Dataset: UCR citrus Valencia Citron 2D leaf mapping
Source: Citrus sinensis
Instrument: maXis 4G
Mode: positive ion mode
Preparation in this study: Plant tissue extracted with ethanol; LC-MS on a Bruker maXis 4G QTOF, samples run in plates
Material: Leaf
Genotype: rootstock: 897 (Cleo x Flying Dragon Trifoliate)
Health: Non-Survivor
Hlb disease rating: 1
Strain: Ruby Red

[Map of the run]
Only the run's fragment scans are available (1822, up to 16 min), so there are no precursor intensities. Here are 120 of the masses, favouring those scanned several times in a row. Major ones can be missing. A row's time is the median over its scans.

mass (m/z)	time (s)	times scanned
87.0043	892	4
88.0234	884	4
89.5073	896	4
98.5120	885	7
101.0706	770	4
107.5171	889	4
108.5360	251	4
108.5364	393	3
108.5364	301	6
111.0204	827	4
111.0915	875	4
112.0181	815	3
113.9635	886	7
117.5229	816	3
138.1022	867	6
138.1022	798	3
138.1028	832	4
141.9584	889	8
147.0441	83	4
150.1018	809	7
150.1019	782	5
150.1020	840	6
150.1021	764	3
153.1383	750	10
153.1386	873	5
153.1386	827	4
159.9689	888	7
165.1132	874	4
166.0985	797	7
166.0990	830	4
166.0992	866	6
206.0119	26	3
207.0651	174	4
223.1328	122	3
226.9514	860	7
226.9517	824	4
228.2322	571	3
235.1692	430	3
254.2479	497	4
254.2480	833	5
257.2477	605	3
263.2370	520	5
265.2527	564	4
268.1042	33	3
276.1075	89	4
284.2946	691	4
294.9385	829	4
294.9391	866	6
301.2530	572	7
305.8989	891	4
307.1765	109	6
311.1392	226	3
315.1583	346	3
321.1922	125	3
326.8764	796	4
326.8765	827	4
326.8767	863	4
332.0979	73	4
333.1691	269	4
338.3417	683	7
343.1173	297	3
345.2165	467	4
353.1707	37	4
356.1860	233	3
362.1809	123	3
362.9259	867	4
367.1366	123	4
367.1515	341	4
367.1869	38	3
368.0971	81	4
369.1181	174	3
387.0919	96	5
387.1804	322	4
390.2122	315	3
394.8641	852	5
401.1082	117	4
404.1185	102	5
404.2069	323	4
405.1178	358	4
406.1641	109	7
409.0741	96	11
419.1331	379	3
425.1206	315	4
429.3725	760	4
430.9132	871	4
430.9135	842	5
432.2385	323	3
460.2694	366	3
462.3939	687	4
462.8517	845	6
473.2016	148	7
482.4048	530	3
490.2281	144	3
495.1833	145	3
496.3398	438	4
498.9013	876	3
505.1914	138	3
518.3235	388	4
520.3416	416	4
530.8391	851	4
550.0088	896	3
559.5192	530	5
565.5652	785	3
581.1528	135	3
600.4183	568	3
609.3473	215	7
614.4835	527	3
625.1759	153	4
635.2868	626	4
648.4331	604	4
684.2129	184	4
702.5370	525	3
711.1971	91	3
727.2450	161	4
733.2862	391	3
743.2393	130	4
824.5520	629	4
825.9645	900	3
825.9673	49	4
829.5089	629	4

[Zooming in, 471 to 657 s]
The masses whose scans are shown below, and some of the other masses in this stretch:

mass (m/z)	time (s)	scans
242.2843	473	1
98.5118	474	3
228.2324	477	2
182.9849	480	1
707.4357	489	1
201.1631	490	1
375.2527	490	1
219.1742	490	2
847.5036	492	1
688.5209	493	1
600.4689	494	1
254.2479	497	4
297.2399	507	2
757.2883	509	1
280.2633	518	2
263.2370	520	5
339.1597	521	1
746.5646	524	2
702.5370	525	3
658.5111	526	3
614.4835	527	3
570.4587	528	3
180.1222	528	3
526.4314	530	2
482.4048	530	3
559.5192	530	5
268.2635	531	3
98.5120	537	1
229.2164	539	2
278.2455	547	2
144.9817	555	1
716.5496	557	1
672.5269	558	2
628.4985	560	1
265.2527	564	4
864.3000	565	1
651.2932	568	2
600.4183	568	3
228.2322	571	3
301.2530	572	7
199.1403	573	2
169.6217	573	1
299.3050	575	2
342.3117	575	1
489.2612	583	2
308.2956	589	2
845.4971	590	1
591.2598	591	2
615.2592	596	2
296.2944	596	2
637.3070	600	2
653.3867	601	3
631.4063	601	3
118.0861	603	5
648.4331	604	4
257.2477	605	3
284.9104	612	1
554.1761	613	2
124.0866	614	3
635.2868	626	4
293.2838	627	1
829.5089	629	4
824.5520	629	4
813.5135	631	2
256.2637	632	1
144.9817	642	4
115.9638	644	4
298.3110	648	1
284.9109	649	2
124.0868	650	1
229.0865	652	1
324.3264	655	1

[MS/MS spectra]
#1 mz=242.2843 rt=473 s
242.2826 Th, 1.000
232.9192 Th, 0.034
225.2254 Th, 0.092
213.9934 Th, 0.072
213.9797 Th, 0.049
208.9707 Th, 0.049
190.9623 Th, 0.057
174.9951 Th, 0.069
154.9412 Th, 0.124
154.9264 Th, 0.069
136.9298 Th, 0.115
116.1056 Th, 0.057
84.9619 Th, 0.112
Tentative composition C16H36N+.

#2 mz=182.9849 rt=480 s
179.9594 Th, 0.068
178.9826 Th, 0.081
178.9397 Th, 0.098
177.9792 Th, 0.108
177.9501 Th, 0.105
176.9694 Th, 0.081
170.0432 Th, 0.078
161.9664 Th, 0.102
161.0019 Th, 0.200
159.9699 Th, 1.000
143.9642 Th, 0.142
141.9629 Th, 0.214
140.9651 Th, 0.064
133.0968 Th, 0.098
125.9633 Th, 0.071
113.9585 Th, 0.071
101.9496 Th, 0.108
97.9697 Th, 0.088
Reads as inorganic or metal-containing ion.

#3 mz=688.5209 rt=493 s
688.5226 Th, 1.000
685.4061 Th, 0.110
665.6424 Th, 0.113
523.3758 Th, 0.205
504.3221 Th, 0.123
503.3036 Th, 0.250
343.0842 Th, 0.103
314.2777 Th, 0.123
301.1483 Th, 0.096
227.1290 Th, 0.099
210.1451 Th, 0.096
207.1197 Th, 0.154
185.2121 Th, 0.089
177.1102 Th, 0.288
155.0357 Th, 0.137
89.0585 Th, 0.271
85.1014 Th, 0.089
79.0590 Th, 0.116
Tentative composition C34H74NO12+. This spectrum alone may not be enough to confirm it.

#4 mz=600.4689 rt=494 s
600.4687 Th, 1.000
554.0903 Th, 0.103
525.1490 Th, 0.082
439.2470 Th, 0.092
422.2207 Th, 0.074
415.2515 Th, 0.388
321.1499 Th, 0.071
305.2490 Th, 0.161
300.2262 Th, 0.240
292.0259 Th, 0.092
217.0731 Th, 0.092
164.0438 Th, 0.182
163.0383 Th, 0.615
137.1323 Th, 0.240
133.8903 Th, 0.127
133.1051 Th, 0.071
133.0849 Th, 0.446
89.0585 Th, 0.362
Tentative composition C30H66NO10+. This spectrum alone may not be enough to confirm it.

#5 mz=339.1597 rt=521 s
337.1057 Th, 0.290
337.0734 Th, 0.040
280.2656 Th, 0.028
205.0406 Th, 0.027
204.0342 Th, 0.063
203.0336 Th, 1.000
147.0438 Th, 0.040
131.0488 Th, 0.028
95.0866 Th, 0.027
Likely formula C21H22O4 ([M+H]+, ion C21H23O4+). This scan alone may not settle the call.
Peaks: 203.0336 = C11H7O4+
Possible structures for C21H22O4 [M+H]+ (probability): Bergamottin, CC(C)=CCCC(C)=CCOc1c2ccoc2cc2oc(=O)ccc12: 21% | C=CC(C)(CCC=C(C)C)Oc1c2ccoc2cc2oc(=O)ccc12: 11% | Archangelin, CC1=C(COc2c3ccoc3cc3oc(=O)ccc23)CCC(C)(C)C1: 7% | CC(C)=CCCC(C)=CCOc1cc(=O)oc2cc3occc3cc12: 6% | 8-geranyloxypsoralen, CC(C)=CCCC(C)=CCOc1c2occc2cc2ccc(=O)oc12: 4% | not listed: 51%

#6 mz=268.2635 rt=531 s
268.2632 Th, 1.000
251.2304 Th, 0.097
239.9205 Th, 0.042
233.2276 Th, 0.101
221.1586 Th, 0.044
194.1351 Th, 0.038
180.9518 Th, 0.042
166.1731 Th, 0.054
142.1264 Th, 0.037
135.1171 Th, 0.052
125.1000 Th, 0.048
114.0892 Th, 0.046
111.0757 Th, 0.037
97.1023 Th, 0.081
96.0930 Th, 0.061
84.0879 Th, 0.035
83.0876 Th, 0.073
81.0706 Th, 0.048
Tentative composition C17H34NO+. This scan alone may not settle the call.

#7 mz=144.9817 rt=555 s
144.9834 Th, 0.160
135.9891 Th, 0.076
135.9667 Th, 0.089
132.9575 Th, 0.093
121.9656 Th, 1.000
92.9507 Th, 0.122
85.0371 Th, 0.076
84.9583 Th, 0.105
Reads as inorganic or metal-containing ion.

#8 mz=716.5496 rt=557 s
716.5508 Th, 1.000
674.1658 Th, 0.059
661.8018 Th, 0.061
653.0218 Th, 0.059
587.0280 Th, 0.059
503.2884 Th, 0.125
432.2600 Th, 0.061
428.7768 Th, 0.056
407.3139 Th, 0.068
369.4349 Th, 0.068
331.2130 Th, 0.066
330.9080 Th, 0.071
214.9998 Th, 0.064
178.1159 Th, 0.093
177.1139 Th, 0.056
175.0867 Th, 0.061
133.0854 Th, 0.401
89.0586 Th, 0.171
Tentative composition C36H78NO12+. This spectrum alone may not be enough to confirm it.

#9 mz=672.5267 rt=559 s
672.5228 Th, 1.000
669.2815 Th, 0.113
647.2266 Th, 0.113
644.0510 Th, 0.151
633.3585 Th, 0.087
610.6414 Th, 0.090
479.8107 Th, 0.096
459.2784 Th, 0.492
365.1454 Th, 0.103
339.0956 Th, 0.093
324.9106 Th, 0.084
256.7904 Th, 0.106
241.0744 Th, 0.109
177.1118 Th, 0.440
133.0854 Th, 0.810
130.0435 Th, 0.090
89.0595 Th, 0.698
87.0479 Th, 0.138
Small ions: 133.0854 C6H13O3+, 89.0595 C4H9O2+. Commonly read as 133.0854 (polyethylene glycol unit), 89.0595 (polyethylene glycol unit), though other structures fit.

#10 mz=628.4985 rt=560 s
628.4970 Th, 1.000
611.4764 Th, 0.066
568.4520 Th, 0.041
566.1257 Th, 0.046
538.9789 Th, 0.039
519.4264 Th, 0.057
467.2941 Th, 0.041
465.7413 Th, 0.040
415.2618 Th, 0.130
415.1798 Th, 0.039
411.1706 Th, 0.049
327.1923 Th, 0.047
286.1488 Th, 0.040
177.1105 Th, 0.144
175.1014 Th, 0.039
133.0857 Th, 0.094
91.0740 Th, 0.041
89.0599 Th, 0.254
Small ions: 133.0857 C6H13O3+, 89.0599 C4H9O2+. Commonly read as 133.0857 (polyethylene glycol unit), 89.0599 (polyethylene glycol unit), though other structures fit.

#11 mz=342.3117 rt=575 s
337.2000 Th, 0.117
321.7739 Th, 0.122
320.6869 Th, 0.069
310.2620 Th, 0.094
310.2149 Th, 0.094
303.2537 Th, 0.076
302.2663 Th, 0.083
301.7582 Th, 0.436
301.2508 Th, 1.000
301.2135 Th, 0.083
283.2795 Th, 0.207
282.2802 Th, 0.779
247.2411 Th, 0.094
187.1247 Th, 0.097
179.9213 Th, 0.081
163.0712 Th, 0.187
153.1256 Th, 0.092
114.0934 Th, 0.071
No annotation.

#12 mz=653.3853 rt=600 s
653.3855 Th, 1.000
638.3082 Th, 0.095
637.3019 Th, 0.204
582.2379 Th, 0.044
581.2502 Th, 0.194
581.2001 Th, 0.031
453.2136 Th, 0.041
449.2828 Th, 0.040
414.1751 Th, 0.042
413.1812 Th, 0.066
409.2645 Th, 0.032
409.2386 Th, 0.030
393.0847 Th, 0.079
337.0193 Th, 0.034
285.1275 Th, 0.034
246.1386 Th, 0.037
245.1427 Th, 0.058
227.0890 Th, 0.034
Tentative composition C33H58NaO11+. This scan alone may not settle the call.

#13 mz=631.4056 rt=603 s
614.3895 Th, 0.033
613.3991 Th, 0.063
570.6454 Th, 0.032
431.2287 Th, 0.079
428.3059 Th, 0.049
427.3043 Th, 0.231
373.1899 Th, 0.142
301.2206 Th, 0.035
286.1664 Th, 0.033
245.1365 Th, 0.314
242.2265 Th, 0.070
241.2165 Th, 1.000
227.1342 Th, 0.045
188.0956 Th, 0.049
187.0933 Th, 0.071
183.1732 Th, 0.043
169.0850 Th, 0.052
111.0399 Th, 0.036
Likely formula C33H58O11 ([M+H]+, ion C33H59O11+). Another ion of the same compound would help confirm this.
Peaks: 169.0850 = C9H13O3+ | 183.1732 = C12H23O+ | 241.2165 = C15H29O2+ | 427.3043 = C24H43O6+

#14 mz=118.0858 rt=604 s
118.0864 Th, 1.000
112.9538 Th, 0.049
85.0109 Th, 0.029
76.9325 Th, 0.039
The ion is C5H12NO2+. This scan alone may not settle the call.

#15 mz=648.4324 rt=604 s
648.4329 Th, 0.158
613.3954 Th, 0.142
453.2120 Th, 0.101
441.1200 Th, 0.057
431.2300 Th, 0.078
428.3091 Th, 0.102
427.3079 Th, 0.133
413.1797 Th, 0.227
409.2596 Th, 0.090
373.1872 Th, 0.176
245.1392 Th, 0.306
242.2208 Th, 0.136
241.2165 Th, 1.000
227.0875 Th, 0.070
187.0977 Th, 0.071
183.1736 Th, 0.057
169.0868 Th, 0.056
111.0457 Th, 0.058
Elutes with scan 13, and the two masses fit one molecule, C33H58O11, as [M+H]+ there and [M+NH4]+ here. The ion is then C33H62NO11+.

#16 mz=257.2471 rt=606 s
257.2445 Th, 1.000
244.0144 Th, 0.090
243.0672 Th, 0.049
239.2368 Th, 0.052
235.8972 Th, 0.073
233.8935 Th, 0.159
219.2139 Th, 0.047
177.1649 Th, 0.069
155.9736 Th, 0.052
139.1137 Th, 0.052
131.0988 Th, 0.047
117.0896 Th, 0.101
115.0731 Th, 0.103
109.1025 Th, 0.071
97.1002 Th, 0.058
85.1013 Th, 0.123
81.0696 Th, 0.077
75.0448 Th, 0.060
Neutral losses: H2O to 239.2368. Small ions: 85.1013 C6H13+.

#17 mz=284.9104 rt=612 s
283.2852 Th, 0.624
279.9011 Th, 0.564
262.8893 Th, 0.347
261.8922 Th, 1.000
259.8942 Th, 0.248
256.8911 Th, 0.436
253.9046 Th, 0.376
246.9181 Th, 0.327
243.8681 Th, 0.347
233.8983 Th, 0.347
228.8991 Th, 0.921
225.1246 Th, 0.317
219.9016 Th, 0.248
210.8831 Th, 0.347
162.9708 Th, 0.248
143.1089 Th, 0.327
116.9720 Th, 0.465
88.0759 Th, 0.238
Reads as inorganic or metal-containing ion.

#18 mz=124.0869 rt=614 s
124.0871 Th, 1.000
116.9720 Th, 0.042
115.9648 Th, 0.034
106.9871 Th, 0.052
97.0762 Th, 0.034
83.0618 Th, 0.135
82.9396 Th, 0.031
Tentative composition C6H10N3+.

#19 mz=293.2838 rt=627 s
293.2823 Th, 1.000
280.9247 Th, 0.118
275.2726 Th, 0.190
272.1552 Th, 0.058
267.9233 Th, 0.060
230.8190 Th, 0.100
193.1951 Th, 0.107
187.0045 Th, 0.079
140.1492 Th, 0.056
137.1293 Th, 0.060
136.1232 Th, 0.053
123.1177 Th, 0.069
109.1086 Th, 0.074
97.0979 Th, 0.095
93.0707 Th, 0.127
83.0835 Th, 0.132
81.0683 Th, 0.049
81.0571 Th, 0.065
Tentative composition C20H37O+.

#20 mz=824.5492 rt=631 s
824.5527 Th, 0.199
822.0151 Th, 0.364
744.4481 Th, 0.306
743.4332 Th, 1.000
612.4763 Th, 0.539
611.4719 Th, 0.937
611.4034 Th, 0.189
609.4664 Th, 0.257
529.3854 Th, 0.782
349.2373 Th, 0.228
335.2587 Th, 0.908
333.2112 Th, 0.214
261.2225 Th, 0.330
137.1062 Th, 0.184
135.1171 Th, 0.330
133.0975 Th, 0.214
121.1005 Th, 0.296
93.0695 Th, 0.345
Small ions: 135.1171 C10H15+, 121.1005 C9H13+, 93.0695 C7H9+.

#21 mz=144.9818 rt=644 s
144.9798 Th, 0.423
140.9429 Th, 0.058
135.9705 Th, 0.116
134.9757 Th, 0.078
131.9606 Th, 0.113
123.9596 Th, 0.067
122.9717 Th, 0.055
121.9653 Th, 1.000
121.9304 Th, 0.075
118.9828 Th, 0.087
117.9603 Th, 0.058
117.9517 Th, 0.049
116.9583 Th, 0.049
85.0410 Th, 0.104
Reads as inorganic or metal-containing ion.

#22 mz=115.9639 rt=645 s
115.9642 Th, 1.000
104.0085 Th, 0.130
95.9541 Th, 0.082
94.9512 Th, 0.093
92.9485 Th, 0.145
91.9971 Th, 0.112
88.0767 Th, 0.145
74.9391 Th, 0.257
Reads as inorganic or metal-containing ion. This scan alone may not settle the call.

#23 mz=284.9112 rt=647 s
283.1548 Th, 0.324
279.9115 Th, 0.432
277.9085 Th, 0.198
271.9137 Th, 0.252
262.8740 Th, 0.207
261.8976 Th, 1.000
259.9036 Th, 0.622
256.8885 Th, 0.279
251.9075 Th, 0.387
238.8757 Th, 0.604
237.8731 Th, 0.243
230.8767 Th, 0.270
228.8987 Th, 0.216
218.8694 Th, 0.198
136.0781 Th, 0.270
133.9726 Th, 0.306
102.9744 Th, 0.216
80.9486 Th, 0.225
Reads as inorganic or metal-containing ion.

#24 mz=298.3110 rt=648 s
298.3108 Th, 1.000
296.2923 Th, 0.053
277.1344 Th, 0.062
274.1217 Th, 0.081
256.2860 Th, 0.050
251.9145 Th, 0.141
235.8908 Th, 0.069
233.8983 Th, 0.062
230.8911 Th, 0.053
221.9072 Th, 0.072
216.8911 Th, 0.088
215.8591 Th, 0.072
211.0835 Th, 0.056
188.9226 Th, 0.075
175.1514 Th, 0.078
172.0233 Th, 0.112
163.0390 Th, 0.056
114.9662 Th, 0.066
Tentative composition C19H40NO+. This scan alone may not settle the call.

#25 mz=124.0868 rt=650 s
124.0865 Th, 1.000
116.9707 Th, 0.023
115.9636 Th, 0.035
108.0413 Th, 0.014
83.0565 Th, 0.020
The ion is C6H10N3+. This scan alone may not settle the call.

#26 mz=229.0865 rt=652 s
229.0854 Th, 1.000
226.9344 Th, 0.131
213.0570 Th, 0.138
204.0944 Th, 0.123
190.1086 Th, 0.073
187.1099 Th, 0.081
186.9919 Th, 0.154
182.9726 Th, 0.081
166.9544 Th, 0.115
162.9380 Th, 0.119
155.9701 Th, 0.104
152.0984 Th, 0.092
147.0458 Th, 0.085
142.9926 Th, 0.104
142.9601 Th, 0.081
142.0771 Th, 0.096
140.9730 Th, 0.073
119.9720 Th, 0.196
Tentative composition C14H13O3+. This scan alone may not settle the call.

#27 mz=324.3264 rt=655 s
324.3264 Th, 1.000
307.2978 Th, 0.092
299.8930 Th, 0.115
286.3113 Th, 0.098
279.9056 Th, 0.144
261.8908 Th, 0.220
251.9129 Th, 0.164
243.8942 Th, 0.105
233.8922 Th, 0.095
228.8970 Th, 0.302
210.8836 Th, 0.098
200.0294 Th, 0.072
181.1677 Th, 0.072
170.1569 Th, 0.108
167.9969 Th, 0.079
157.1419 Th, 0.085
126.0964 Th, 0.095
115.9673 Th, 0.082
Unknown.

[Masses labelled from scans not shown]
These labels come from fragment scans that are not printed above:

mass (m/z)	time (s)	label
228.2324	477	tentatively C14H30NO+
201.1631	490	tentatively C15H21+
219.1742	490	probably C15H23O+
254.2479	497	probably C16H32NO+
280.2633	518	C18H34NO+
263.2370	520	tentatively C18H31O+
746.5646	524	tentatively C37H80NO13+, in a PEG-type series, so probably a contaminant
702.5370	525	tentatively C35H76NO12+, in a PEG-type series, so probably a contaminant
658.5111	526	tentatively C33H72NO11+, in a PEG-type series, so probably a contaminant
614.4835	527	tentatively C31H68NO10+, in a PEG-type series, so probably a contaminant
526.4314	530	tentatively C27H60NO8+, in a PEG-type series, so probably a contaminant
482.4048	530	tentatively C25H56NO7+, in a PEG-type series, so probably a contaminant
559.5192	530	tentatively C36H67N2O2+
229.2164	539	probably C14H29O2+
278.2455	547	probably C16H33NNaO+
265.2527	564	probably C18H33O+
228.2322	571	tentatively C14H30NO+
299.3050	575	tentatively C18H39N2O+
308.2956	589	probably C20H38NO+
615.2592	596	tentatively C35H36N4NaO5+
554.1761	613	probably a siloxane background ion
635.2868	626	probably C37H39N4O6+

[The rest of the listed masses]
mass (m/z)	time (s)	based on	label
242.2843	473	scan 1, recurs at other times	tentatively C16H36N+ (perhaps background, or a peak's tail)
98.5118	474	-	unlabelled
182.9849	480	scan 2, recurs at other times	probably an inorganic or metal-containing ion (perhaps background, or a peak's tail)
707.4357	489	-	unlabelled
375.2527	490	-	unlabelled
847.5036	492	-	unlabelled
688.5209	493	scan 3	tentatively C34H74NO12+
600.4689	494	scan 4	tentatively C30H66NO10+
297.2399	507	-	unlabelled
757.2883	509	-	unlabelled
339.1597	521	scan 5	probably C21H22O4 [M+H]+
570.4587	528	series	probably an ethoxylated polymer, one of a series with steps of C2H4O
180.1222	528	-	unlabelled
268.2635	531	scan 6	tentatively C17H34NO+
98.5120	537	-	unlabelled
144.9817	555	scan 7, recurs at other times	probably an inorganic or metal-containing ion (perhaps background, or a peak's tail)
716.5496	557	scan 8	tentatively C36H78NO12+
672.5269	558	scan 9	unlabelled
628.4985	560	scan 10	unlabelled
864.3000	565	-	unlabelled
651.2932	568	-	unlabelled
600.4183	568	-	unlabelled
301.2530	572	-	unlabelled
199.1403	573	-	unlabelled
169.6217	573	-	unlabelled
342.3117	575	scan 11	unlabelled
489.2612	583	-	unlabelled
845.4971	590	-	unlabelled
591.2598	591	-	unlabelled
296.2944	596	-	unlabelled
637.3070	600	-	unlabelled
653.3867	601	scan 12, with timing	probably [M+Na]+ of the molecule that gives 631.4063 (C33H58O11)
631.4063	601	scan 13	probably C33H58O11 [M+H]+
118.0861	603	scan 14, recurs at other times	probably C5H12NO2+ (perhaps background, or a peak's tail)
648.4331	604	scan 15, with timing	probably [M+NH4]+ of the molecule that gives 631.4063 (C33H58O11)
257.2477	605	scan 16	unlabelled
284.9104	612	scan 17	probably an inorganic or metal-containing ion
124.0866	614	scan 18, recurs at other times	tentatively C6H10N3+ (perhaps background, or a peak's tail)
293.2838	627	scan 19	tentatively C20H37O+
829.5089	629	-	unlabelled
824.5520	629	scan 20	unlabelled
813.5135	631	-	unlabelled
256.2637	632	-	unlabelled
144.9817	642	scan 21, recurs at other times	probably an inorganic or metal-containing ion (perhaps background, or a peak's tail)
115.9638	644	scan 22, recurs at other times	probably an inorganic or metal-containing ion (perhaps background, or a peak's tail)
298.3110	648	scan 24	tentatively C19H40NO+
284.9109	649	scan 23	probably an inorganic or metal-containing ion
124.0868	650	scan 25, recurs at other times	probably C6H10N3+ (perhaps background, or a peak's tail)
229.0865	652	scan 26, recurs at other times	tentatively C14H13O3+ (perhaps background, or a peak's tail)
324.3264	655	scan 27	unlabelled

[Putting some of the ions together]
- At 601 s, 3 masses probably come from one molecule, C33H58O11: 631.4063 [M+H]+, 653.3867 [M+Na]+ and 648.4331 [M+NH4]+.